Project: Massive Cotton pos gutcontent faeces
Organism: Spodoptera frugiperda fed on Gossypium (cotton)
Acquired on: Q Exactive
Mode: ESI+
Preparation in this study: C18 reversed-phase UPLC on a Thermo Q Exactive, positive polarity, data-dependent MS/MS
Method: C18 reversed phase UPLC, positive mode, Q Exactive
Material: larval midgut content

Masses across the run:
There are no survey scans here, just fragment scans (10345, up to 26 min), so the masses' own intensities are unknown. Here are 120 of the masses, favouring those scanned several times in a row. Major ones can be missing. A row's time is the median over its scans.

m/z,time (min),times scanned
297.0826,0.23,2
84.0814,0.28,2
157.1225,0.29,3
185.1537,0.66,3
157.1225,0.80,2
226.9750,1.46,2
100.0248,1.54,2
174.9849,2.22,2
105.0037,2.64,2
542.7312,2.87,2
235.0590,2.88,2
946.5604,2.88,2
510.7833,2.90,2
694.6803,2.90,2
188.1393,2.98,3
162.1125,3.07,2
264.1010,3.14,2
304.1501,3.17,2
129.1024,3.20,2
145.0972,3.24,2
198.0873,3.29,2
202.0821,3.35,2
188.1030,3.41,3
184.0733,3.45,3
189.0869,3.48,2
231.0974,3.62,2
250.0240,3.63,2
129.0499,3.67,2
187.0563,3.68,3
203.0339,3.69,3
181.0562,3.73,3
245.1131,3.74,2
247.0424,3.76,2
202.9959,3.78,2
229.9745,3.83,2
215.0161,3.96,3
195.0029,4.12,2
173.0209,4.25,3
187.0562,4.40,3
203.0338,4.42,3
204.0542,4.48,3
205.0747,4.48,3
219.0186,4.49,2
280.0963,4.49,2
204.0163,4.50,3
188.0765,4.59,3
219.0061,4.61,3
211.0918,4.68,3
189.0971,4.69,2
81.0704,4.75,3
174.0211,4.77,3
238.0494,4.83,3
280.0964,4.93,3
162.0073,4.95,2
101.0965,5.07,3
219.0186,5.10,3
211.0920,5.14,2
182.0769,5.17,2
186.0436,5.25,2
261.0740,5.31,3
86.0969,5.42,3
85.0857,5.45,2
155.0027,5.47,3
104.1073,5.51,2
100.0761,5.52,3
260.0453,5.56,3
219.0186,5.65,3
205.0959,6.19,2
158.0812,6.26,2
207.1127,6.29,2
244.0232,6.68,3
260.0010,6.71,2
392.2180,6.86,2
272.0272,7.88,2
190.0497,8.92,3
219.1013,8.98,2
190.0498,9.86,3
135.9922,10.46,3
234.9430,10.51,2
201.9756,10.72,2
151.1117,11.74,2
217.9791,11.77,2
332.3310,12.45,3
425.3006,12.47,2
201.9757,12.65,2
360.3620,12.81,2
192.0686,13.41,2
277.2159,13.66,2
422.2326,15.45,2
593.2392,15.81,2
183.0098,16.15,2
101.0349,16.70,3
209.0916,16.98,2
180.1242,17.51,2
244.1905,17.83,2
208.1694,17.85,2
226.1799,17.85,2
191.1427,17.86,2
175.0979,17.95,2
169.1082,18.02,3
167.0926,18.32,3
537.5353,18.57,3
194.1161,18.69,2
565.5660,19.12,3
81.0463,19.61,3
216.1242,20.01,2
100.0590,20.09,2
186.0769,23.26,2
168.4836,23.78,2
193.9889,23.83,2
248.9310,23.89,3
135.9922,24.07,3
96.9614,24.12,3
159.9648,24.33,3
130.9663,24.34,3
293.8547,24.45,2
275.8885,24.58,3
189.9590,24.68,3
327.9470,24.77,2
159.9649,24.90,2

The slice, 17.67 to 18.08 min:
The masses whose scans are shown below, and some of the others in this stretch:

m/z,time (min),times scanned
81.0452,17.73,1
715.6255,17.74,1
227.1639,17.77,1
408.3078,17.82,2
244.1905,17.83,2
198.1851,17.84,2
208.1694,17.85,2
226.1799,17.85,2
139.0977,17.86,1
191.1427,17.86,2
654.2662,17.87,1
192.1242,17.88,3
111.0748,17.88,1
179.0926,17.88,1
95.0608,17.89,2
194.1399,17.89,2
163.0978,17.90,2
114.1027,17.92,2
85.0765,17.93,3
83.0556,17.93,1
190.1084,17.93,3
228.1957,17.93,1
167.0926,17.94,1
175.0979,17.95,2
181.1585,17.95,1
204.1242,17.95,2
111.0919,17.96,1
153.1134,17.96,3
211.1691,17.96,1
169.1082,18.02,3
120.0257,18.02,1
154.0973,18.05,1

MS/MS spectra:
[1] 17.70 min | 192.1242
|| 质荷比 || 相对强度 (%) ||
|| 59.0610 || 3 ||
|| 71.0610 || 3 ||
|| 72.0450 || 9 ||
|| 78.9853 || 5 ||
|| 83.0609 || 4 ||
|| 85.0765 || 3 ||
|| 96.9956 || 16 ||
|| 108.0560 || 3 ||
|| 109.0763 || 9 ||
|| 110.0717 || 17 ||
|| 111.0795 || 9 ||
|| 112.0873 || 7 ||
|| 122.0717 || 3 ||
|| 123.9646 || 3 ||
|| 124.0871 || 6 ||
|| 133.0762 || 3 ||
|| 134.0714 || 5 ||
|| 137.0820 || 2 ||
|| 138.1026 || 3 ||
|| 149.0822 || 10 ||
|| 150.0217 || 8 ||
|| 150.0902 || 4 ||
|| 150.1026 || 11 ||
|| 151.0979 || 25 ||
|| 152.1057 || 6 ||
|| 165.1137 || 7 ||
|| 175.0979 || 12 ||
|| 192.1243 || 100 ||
The ion is C9H14N5+. Estimated probability 1.00.
Peak formulas, by exact mass:
- 59.0610 C2H7N2+
- 71.0610 C3H7N2+
- 83.0609 C4H7N2+
- 85.0765 C4H9N2+
- 108.0560 C5H6N3+ (loss of C4H8N2)
- 109.0763 C6H9N2+ (loss of C3H5N3)
- 110.0717 C5H8N3+ (loss of C4H6N2)
- 112.0873 C5H10N3+ (loss of C4H4N2)
- 122.0717 C6H8N3+ (loss of C3H6N2)
- 124.0871 C6H10N3+ (loss of C3H4N2)
- 133.0762 C8H9N2+ (loss of CH5N3)
- 134.0714 C7H8N3+ (loss of C2H6N2)
- 137.0820 C6H9N4+ (loss of C3H5N)
- 138.1026 C7H12N3+ (loss of C2H2N2)
- 149.0822 C7H9N4+ (loss of C2H5N)
- 150.0902 C7H10N4+•
- 150.1026 C8H12N3+ (loss of CH2N2)
- 151.0979 C7H11N4+ (loss of C2H3N)
- 152.1057 C7H12N4+•
- 165.1137 C8H13N4+ (loss of HCN)
- 175.0979 C9H11N4+ (loss of NH3)
- 192.1243 C9H14N5+ precursor

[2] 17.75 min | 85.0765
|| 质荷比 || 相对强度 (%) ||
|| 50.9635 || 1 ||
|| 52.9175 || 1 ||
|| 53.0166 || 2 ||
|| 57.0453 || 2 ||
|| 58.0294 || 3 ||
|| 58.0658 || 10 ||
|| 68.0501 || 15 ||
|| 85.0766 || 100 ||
Ion C4H9N2+, likely [M+H]+ of C4H8N2; structure open. Estimated probability 0.82.
Peak formulas, by exact mass:
- 57.0453 C2H5N2+ (loss of C2H4)
- 58.0658 C3H8N+ (loss of HCN)
- 68.0501 C4H6N+ (loss of NH3)
- 85.0766 C4H9N2+ precursor

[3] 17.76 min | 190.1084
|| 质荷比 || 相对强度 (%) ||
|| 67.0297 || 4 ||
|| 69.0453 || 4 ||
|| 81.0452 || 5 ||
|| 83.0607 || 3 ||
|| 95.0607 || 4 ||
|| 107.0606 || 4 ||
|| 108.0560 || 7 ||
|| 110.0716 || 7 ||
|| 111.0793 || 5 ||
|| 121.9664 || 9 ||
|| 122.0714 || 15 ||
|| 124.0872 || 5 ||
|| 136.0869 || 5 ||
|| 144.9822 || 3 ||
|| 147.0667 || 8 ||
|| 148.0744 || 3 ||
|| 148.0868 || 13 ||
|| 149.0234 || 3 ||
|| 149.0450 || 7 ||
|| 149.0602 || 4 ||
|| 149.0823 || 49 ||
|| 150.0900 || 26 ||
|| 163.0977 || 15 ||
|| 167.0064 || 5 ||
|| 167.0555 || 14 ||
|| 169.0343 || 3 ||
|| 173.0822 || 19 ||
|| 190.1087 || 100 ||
Tentative composition C9H12N5+. Estimated probability 0.76.
Peak formulas, by exact mass:
- 67.0297 C3H3N2+
- 69.0453 C3H5N2+
- 81.0452 C4H5N2+
- 83.0607 C4H7N2+
- 95.0607 C5H7N2+ (loss of C4H5N3)
- 107.0606 C6H7N2+ (loss of C3H5N3)
- 108.0560 C5H6N3+ (loss of C4H6N2)
- 110.0716 C5H8N3+ (loss of C4H4N2)
- 122.0714 C6H8N3+ (loss of C3H4N2)
- 124.0872 C6H10N3+ (loss of C3H2N2)
- 136.0869 C7H10N3+ (loss of C2H2N2)
- 147.0667 C7H7N4+ (loss of C2H5N)
- 148.0868 C8H10N3+ (loss of CH2N2)
- 149.0823 C7H9N4+ (loss of C2H3N)
- 150.0900 C7H10N4+•
- 163.0977 C8H11N4+ (loss of HCN)
- 173.0822 C9H9N4+ (loss of NH3)
- 190.1087 C9H12N5+ precursor

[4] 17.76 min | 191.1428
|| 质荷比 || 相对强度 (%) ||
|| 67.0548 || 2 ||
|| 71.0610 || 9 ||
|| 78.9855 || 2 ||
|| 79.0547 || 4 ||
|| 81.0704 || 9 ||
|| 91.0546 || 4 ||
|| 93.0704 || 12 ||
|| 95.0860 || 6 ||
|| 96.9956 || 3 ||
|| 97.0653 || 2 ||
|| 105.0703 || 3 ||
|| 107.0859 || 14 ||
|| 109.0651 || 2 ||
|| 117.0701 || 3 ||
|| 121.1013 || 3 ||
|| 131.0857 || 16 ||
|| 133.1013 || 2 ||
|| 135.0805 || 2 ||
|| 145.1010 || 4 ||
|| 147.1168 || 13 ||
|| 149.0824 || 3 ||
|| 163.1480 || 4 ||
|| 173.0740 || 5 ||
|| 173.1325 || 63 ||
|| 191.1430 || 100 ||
The ion is C13H19O+. Estimated probability 1.00.
Peak formulas, by exact mass:
- 79.0547 C6H7+
- 81.0704 C6H9+
- 91.0546 C7H7+
- 93.0704 C7H9+ (loss of C6H10O)
- 95.0860 C7H11+ (loss of C6H8O)
- 105.0703 C8H9+ (loss of C5H10O)
- 107.0859 C8H11+ (loss of C5H8O)
- 117.0701 C9H9+ (loss of C4H10O)
- 121.1013 C9H13+ (loss of C4H6O)
- 131.0857 C10H11+ (loss of C3H8O)
- 145.1010 C11H13+ (loss of C2H6O)
- 147.1168 C11H15+ (loss of C2H4O)
- 163.1480 C12H19+ (loss of CO)
- 173.1325 C13H17+ (loss of H2O)
- 191.1430 C13H19O+ precursor

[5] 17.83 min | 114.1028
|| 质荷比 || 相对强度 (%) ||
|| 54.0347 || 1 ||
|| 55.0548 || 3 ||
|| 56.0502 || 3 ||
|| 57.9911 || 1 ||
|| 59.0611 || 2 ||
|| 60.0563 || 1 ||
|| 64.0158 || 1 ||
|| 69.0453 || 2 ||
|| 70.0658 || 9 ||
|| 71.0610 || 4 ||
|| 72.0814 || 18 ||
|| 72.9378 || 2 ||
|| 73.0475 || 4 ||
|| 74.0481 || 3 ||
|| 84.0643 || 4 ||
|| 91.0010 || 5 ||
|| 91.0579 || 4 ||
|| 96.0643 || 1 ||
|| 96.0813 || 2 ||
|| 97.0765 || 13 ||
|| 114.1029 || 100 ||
The ion is C5H12N3+. Estimated probability 1.00.
Peak formulas, by exact mass:
- 54.0347 C3H4N+ (loss of C2H8N2)
- 55.0548 C4H7+ (loss of CH5N3)
- 56.0502 C3H6N+ (loss of C2H6N2)
- 59.0611 C2H7N2+ (loss of C3H5N)
- 69.0453 C3H5N2+ (loss of C2H7N)
- 70.0658 C4H8N+ (loss of CH4N2)
- 71.0610 C3H7N2+ (loss of C2H5N)
- 72.0814 C4H10N+ (loss of CH2N2)
- 97.0765 C5H9N2+ (loss of NH3)
- 114.1029 C5H12N3+ precursor

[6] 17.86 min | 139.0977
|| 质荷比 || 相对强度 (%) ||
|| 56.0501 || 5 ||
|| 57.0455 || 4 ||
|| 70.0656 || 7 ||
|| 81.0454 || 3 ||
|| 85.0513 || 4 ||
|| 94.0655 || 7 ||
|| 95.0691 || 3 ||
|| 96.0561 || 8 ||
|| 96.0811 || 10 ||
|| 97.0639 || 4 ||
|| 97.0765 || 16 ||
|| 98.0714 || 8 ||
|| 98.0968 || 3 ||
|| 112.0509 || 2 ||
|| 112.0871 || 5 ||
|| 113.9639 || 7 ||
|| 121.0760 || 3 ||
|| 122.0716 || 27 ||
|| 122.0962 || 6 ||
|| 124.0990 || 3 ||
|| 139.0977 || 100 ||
The ion is C6H11N4+. Estimated probability 1.00.
Peak formulas, by exact mass:
- 56.0501 C3H6N+ (loss of C3H5N3)
- 57.0455 C2H5N2+ (loss of C4H6N2)
- 70.0656 C4H8N+ (loss of C2H3N3)
- 81.0454 C4H5N2+ (loss of C2H6N2)
- 96.0561 C4H6N3+ (loss of C2H5N)
- 97.0765 C5H9N2+ (loss of CH2N2)
- 98.0714 C4H8N3+ (loss of C2H3N)
- 112.0871 C5H10N3+ (loss of HCN)
- 122.0716 C6H8N3+ (loss of NH3)
- 139.0977 C6H11N4+ precursor
Structure candidates for C6H10N4 [M+H]+, most likely first:
- 4,6-dimethylpyrimidine-2,5-diamine, Cc1nc(N)nc(C)c1N: 0.23
- other: 0.77

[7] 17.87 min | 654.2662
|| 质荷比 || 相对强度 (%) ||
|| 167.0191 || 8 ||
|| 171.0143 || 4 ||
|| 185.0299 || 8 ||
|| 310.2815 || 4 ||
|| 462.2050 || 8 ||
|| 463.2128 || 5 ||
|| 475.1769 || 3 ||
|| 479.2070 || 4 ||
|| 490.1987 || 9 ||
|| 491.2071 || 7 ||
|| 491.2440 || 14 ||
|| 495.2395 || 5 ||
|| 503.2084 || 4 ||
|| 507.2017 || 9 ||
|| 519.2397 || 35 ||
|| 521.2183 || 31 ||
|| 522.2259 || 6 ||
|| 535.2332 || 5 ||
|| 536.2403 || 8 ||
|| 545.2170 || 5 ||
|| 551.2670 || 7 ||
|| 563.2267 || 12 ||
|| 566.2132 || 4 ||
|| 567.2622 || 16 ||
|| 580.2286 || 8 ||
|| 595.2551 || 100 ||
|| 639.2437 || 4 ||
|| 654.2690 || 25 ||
Tentative formulas, best first: C33H40N3O11+ 0.09. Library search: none.

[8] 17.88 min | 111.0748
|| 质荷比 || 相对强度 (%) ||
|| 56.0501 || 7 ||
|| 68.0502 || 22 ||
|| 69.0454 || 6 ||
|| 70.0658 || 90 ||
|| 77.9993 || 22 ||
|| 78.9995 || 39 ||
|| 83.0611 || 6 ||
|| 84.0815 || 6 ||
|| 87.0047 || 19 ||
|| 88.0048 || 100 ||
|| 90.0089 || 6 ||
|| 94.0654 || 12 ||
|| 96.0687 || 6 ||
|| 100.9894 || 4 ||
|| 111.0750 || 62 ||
Tentative composition C5H8N3+. The selected precursor is its M+1 isotope peak.

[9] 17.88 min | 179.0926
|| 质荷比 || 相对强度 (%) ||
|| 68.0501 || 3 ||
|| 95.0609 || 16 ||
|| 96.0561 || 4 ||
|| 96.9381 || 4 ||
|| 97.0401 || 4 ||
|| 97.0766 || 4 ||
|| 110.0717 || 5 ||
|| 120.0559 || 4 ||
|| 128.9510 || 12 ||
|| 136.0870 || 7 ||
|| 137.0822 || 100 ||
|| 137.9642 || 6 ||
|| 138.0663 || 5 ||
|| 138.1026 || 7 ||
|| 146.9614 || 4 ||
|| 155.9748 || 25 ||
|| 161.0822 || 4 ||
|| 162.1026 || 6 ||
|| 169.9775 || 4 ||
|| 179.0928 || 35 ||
The ion is C8H11N4O+. Estimated probability 0.99.
Peak formulas, by exact mass:
- 95.0609 C5H7N2+ (loss of C3H4N2O)
- 97.0401 C4H5N2O+ (loss of C4H6N2)
- 110.0717 C5H8N3+ (loss of C3H3NO)
- 120.0559 C6H6N3+ (loss of C2H5NO)
- 136.0870 C7H10N3+ (loss of HNCO)
- 137.0822 C6H9N4+ (loss of C2H2O)
- 138.0663 C6H8N3O+ (loss of C2H3N)
- 179.0928 C8H11N4O+ precursor

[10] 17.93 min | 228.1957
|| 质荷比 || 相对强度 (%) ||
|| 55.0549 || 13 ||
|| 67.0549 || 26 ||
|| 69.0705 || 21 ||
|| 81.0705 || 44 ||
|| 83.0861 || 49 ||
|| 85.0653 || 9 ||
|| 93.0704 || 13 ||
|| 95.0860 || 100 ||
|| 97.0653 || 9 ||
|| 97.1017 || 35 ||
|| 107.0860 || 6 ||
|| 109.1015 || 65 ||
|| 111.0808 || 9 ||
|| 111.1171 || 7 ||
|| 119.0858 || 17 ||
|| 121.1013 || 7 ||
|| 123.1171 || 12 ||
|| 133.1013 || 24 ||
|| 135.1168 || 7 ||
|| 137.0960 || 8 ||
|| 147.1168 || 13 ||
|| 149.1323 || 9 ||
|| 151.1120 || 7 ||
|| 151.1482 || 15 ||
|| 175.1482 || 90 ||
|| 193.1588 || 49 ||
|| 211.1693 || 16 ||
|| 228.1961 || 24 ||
The ion is C13H26NO2+. Estimated probability 1.00.
Peak formulas, by exact mass:
- 55.0549 C4H7+
- 67.0549 C5H7+
- 69.0705 C5H9+
- 81.0705 C6H9+
- 83.0861 C6H11+
- 85.0653 C5H9O+
- 93.0704 C7H9+
- 95.0860 C7H11+
- 97.0653 C6H9O+
- 97.1017 C7H13+
- 107.0860 C8H11+
- 109.1015 C8H13+
- 111.0808 C7H11O+
- 111.1171 C8H15+
- 119.0858 C9H11+
- 121.1013 C9H13+
- 123.1171 C9H15+
- 133.1013 C10H13+
- 135.1168 C10H15+
- 147.1168 C11H15+
- 149.1323 C11H17+
- 151.1120 C10H15O+
- 151.1482 C11H19+ (loss of C2H7NO2)
- 175.1482 C13H19+ (loss of 2 H2O + NH3)
- 193.1588 C13H21O+ (loss of H2O + NH3)
- 211.1693 C13H23O2+ (loss of NH3)
- 228.1961 C13H26NO2+ precursor

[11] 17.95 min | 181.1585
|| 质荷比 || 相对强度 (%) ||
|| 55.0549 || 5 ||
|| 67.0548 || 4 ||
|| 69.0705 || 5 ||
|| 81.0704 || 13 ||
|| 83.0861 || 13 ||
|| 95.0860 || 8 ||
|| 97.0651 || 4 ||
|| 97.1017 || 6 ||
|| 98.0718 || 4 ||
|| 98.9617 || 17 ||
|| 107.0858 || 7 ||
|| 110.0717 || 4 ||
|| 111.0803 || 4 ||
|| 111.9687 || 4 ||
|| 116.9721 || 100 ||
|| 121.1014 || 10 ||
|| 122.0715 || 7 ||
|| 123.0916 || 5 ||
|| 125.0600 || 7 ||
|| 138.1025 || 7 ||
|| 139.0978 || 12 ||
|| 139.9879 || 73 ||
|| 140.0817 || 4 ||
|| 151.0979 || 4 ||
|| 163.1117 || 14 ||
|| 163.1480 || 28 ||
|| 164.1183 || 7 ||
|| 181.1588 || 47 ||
The ion is C12H21O+. Much of the strong signal is not assigned to this ion.

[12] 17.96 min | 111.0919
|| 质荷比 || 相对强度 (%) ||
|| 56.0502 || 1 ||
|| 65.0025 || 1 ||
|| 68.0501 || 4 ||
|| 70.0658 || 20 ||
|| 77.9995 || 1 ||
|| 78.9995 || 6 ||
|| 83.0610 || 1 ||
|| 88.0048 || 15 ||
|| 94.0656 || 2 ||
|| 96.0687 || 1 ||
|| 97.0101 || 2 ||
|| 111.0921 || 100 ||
The ion is C6H11N2+. Estimated probability 1.00.
Peak formulas, by exact mass:
- 56.0502 C3H6N+ (loss of C3H5N)
- 68.0501 C4H6N+ (loss of C2H5N)
- 70.0658 C4H8N+ (loss of C2H3N)
- 83.0610 C4H7N2+ (loss of C2H4)
- 94.0656 C6H8N+ (loss of NH3)
- 111.0921 C6H11N2+ precursor

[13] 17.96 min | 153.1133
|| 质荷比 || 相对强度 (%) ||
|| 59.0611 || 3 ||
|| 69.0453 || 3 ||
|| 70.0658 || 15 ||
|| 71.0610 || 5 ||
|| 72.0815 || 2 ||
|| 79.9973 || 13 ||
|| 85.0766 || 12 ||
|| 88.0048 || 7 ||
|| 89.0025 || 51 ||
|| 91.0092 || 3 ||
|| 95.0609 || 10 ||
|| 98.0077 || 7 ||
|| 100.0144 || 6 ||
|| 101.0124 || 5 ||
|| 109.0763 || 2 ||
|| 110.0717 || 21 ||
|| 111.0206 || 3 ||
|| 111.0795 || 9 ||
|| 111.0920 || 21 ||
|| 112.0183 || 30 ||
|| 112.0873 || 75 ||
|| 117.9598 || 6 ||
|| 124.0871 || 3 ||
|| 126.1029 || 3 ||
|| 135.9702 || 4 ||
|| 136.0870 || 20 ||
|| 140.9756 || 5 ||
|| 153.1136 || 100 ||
The ion is C7H13N4+. Estimated probability 0.97.
Peak formulas, by exact mass:
- 69.0453 C3H5N2+ (loss of C4H8N2)
- 70.0658 C4H8N+ (loss of C3H5N3)
- 71.0610 C3H7N2+ (loss of C4H6N2)
- 85.0766 C4H9N2+ (loss of C3H4N2)
- 95.0609 C5H7N2+ (loss of C2H6N2)
- 110.0717 C5H8N3+ (loss of C2H5N)
- 111.0920 C6H11N2+ (loss of CH2N2)
- 112.0873 C5H10N3+ (loss of C2H3N)
- 126.1029 C6H12N3+ (loss of HCN)
- 136.0870 C7H10N3+ (loss of NH3)
- 153.1136 C7H13N4+ precursor

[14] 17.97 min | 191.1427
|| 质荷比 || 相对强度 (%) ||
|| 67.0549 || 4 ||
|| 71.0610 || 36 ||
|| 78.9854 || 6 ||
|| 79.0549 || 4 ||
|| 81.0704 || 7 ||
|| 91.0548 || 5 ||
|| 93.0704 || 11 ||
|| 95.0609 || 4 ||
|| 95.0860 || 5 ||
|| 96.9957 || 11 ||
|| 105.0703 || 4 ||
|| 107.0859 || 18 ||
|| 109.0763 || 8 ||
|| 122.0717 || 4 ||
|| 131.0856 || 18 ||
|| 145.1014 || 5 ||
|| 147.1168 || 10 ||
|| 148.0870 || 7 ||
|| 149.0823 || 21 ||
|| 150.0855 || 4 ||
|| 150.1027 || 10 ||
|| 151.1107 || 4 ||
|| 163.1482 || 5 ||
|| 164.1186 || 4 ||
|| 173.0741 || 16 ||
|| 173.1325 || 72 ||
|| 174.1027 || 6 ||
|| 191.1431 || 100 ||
The ion is C13H19O+. Estimated probability 0.99.
Peak formulas, by exact mass:
- 67.0549 C5H7+
- 79.0549 C6H7+
- 81.0704 C6H9+
- 91.0548 C7H7+
- 93.0704 C7H9+ (loss of C6H10O)
- 95.0860 C7H11+ (loss of C6H8O)
- 105.0703 C8H9+ (loss of C5H10O)
- 107.0859 C8H11+ (loss of C5H8O)
- 131.0856 C10H11+ (loss of C3H8O)
- 145.1014 C11H13+ (loss of C2H6O)
- 147.1168 C11H15+ (loss of C2H4O)
- 163.1482 C12H19+ (loss of CO)
- 173.1325 C13H17+ (loss of H2O)
- 191.1431 C13H19O+ precursor

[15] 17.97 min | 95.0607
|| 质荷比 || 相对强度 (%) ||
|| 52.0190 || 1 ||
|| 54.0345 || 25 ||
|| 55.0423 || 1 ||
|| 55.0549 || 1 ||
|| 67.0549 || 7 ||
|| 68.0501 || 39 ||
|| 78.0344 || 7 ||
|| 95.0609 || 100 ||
The ion is C5H7N2+. Estimated probability 1.00.
Peak formulas, by exact mass:
- 54.0345 C3H4N+ (loss of C2H3N)
- 68.0501 C4H6N+ (loss of HCN)
- 78.0344 C5H4N+ (loss of NH3)
- 95.0609 C5H7N2+ precursor

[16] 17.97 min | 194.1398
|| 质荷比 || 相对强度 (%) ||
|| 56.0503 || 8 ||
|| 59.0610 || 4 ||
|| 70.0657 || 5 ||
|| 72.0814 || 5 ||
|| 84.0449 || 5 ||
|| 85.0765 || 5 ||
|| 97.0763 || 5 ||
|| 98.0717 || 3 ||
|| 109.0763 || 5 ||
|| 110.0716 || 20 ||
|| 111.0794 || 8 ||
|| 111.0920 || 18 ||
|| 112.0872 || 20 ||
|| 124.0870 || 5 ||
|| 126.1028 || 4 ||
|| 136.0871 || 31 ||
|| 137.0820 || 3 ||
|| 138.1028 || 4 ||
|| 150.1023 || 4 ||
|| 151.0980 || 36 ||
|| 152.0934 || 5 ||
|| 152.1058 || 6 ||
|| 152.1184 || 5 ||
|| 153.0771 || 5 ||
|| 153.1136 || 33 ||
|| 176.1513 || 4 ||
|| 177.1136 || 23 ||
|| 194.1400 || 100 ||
The ion is C9H16N5+. Estimated probability 0.98.
Peak formulas, by exact mass:
- 56.0503 C3H6N+
- 59.0610 C2H7N2+
- 70.0657 C4H8N+
- 72.0814 C4H10N+
- 85.0765 C4H9N2+
- 97.0763 C5H9N2+ (loss of C4H7N3)
- 98.0717 C4H8N3+ (loss of C5H8N2)
- 109.0763 C6H9N2+ (loss of C3H7N3)
- 110.0716 C5H8N3+ (loss of C4H8N2)
- 111.0920 C6H11N2+ (loss of C3H5N3)
- 112.0872 C5H10N3+ (loss of C4H6N2)
- 124.0870 C6H10N3+ (loss of C3H6N2)
- 126.1028 C6H12N3+ (loss of C3H4N2)
- 136.0871 C7H10N3+ (loss of C2H6N2)
- 137.0820 C6H9N4+ (loss of C3H7N)
- 138.1028 C7H12N3+ (loss of C2H4N2)
- 150.1023 C8H12N3+ (loss of CH4N2)
- 151.0980 C7H11N4+ (loss of C2H5N)
- 152.0934 C6H10N5+ (loss of C3H6)
- 152.1058 C7H12N4+•
- 152.1184 C8H14N3+ (loss of CH2N2)
- 153.1136 C7H13N4+ (loss of C2H3N)
- 194.1400 C9H16N5+ precursor

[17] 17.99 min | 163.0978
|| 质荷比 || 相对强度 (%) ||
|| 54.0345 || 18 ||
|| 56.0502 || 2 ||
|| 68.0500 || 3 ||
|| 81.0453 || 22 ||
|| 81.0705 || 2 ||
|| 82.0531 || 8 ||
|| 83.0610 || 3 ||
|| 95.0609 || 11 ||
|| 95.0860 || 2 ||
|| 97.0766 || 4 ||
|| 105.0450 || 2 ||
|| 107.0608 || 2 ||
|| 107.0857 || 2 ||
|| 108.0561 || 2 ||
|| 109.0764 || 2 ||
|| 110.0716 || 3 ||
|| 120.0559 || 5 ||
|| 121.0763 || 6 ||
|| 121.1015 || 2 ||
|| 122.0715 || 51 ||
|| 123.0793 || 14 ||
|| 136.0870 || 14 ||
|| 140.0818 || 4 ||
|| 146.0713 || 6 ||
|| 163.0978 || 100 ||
The ion is C8H11N4+. Estimated probability 1.00.
Peak formulas, by exact mass:
- 54.0345 C3H4N+
- 56.0502 C3H6N+
- 68.0500 C4H6N+ (loss of C4H5N3)
- 81.0453 C4H5N2+ (loss of C4H6N2)
- 83.0610 C4H7N2+ (loss of C4H4N2)
- 95.0609 C5H7N2+ (loss of C3H4N2)
- 97.0766 C5H9N2+ (loss of C3H2N2)
- 105.0450 C6H5N2+ (loss of C2H6N2)
- 109.0764 C6H9N2+ (loss of C2H2N2)
- 110.0716 C5H8N3+ (loss of C3H3N)
- 120.0559 C6H6N3+ (loss of C2H5N)
- 121.0763 C7H9N2+ (loss of CH2N2)
- 122.0715 C6H8N3+ (loss of C2H3N)
- 123.0793 C6H9N3+•
- 136.0870 C7H10N3+ (loss of HCN)
- 146.0713 C8H8N3+ (loss of NH3)
- 163.0978 C8H11N4+ precursor

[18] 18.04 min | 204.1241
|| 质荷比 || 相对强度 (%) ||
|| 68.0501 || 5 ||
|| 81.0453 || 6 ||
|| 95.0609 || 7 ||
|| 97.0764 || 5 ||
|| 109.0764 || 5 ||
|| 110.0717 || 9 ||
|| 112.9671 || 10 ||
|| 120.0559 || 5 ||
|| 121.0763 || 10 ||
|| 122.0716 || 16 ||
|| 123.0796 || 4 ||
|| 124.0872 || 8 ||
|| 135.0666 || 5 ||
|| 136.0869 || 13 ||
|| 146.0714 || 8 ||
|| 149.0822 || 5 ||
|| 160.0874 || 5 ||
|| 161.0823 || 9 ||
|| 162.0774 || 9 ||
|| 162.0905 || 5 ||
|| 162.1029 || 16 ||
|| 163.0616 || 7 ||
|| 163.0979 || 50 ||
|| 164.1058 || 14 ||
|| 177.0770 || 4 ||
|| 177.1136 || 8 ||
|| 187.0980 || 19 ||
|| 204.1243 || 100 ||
The ion is C10H14N5+. Estimated probability 1.00.
Peak formulas, by exact mass:
- 68.0501 C4H6N+
- 81.0453 C4H5N2+
- 95.0609 C5H7N2+
- 97.0764 C5H9N2+
- 109.0764 C6H9N2+ (loss of C4H5N3)
- 110.0717 C5H8N3+ (loss of C5H6N2)
- 120.0559 C6H6N3+ (loss of C4H8N2)
- 121.0763 C7H9N2+ (loss of C3H5N3)
- 122.0716 C6H8N3+ (loss of C4H6N2)
- 124.0872 C6H10N3+ (loss of C4H4N2)
- 135.0666 C6H7N4+ (loss of C4H7N)
- 136.0869 C7H10N3+ (loss of C3H4N2)
- 146.0714 C8H8N3+ (loss of C2H6N2)
- 149.0822 C7H9N4+ (loss of C3H5N)
- 160.0874 C9H10N3+ (loss of CH4N2)
- 161.0823 C8H9N4+ (loss of C2H5N)
- 162.0774 C7H8N5+ (loss of C3H6)
- 162.1029 C9H12N3+ (loss of CH2N2)
- 163.0979 C8H11N4+ (loss of C2H3N)
- 164.1058 C8H12N4+•
- 187.0980 C10H11N4+ (loss of NH3)
- 204.1243 C10H14N5+ precursor

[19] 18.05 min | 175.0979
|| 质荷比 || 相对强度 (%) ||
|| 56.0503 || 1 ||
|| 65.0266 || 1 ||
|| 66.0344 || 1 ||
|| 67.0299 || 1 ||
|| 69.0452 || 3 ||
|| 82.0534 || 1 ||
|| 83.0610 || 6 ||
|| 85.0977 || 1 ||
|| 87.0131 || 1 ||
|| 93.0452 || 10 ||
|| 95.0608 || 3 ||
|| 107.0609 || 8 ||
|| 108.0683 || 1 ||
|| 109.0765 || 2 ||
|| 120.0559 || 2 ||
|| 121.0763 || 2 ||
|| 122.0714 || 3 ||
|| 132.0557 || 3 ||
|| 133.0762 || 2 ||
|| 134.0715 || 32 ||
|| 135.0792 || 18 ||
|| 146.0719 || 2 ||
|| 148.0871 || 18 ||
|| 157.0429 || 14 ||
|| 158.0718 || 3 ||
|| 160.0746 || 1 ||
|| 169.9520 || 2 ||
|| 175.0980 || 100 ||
The ion is C9H11N4+. Estimated probability 0.99.
Peak formulas, by exact mass:
- 56.0503 C3H6N+
- 66.0344 C4H4N+
- 67.0299 C3H3N2+
- 69.0452 C3H5N2+
- 83.0610 C4H7N2+ (loss of C5H4N2)
- 93.0452 C5H5N2+ (loss of C4H6N2)
- 95.0608 C5H7N2+ (loss of C4H4N2)
- 107.0609 C6H7N2+ (loss of C3H4N2)
- 109.0765 C6H9N2+ (loss of C3H2N2)
- 120.0559 C6H6N3+ (loss of C3H5N)
- 121.0763 C7H9N2+ (loss of C2H2N2)
- 122.0714 C6H8N3+ (loss of C3H3N)
- 132.0557 C7H6N3+ (loss of C2H5N)
- 133.0762 C8H9N2+ (loss of CH2N2)
- 134.0715 C7H8N3+ (loss of C2H3N)
- 135.0792 C7H9N3+•
- 146.0719 C8H8N3+ (loss of CH3N)
- 148.0871 C8H10N3+ (loss of HCN)
- 158.0718 C9H8N3+ (loss of NH3)
- 175.0980 C9H11N4+ precursor

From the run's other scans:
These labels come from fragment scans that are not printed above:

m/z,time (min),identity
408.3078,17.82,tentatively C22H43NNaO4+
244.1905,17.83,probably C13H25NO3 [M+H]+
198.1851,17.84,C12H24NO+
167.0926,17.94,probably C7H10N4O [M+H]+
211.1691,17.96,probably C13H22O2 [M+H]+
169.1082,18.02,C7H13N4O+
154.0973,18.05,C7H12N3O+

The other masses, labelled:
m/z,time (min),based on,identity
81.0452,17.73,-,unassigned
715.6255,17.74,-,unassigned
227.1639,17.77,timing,probably [M+H-NH3]+ of the molecule that gives 244.1905 (C13H25NO3)
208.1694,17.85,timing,probably [M+H-2H2O]+ of the molecule that gives 244.1905 (C13H25NO3)
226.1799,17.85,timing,probably [M+H-H2O]+ of the molecule that gives 244.1905 (C13H25NO3)
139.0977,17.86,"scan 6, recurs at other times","C6H11N4+ (perhaps background, or a peak's tail)"
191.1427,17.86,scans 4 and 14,C13H19O+
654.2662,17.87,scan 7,unassigned
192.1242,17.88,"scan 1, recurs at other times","C9H14N5+ (perhaps background, or a peak's tail)"
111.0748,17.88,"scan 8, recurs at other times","perhaps an isotope peak of C5H8N3+ (perhaps background, or a peak's tail)"
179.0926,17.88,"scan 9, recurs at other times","C8H11N4O+ (perhaps background, or a peak's tail)"
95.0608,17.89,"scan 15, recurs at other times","C5H7N2+ (perhaps background, or a peak's tail)"
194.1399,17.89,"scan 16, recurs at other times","C9H16N5+ (perhaps background, or a peak's tail)"
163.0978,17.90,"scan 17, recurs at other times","C8H11N4+ (perhaps background, or a peak's tail)"
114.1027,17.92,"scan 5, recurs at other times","C5H12N3+ (perhaps background, or a peak's tail)"
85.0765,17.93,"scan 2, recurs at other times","probably C4H8N2 [M+H]+ (perhaps background, or a peak's tail)"
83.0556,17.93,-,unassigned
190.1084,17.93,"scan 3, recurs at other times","tentatively C9H12N5+ (perhaps background, or a peak's tail)"
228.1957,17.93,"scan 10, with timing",probably [M+NH4]+ of the molecule that gives 211.1691 (C13H22O2)
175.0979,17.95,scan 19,C9H11N4+
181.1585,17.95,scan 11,probably C12H21O+ (the spectrum may be mixed)
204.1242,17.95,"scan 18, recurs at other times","C10H14N5+ (perhaps background, or a peak's tail)"
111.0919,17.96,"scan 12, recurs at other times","C6H11N2+ (perhaps background, or a peak's tail)"
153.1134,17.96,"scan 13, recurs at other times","C7H13N4+ (perhaps background, or a peak's tail)"
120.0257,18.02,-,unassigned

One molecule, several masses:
- At 17.83 min, 4 masses probably come from one molecule, C13H25NO3: 244.1905 [M+H]+, 226.1799 [M+H-H2O]+, 208.1694 [M+H-2H2O]+ and 227.1639 [M+H-NH3]+.
- At 17.96 min, 2 masses probably come from one molecule, C13H22O2: 211.1691 [M+H]+ and 228.1957 [M+NH4]+.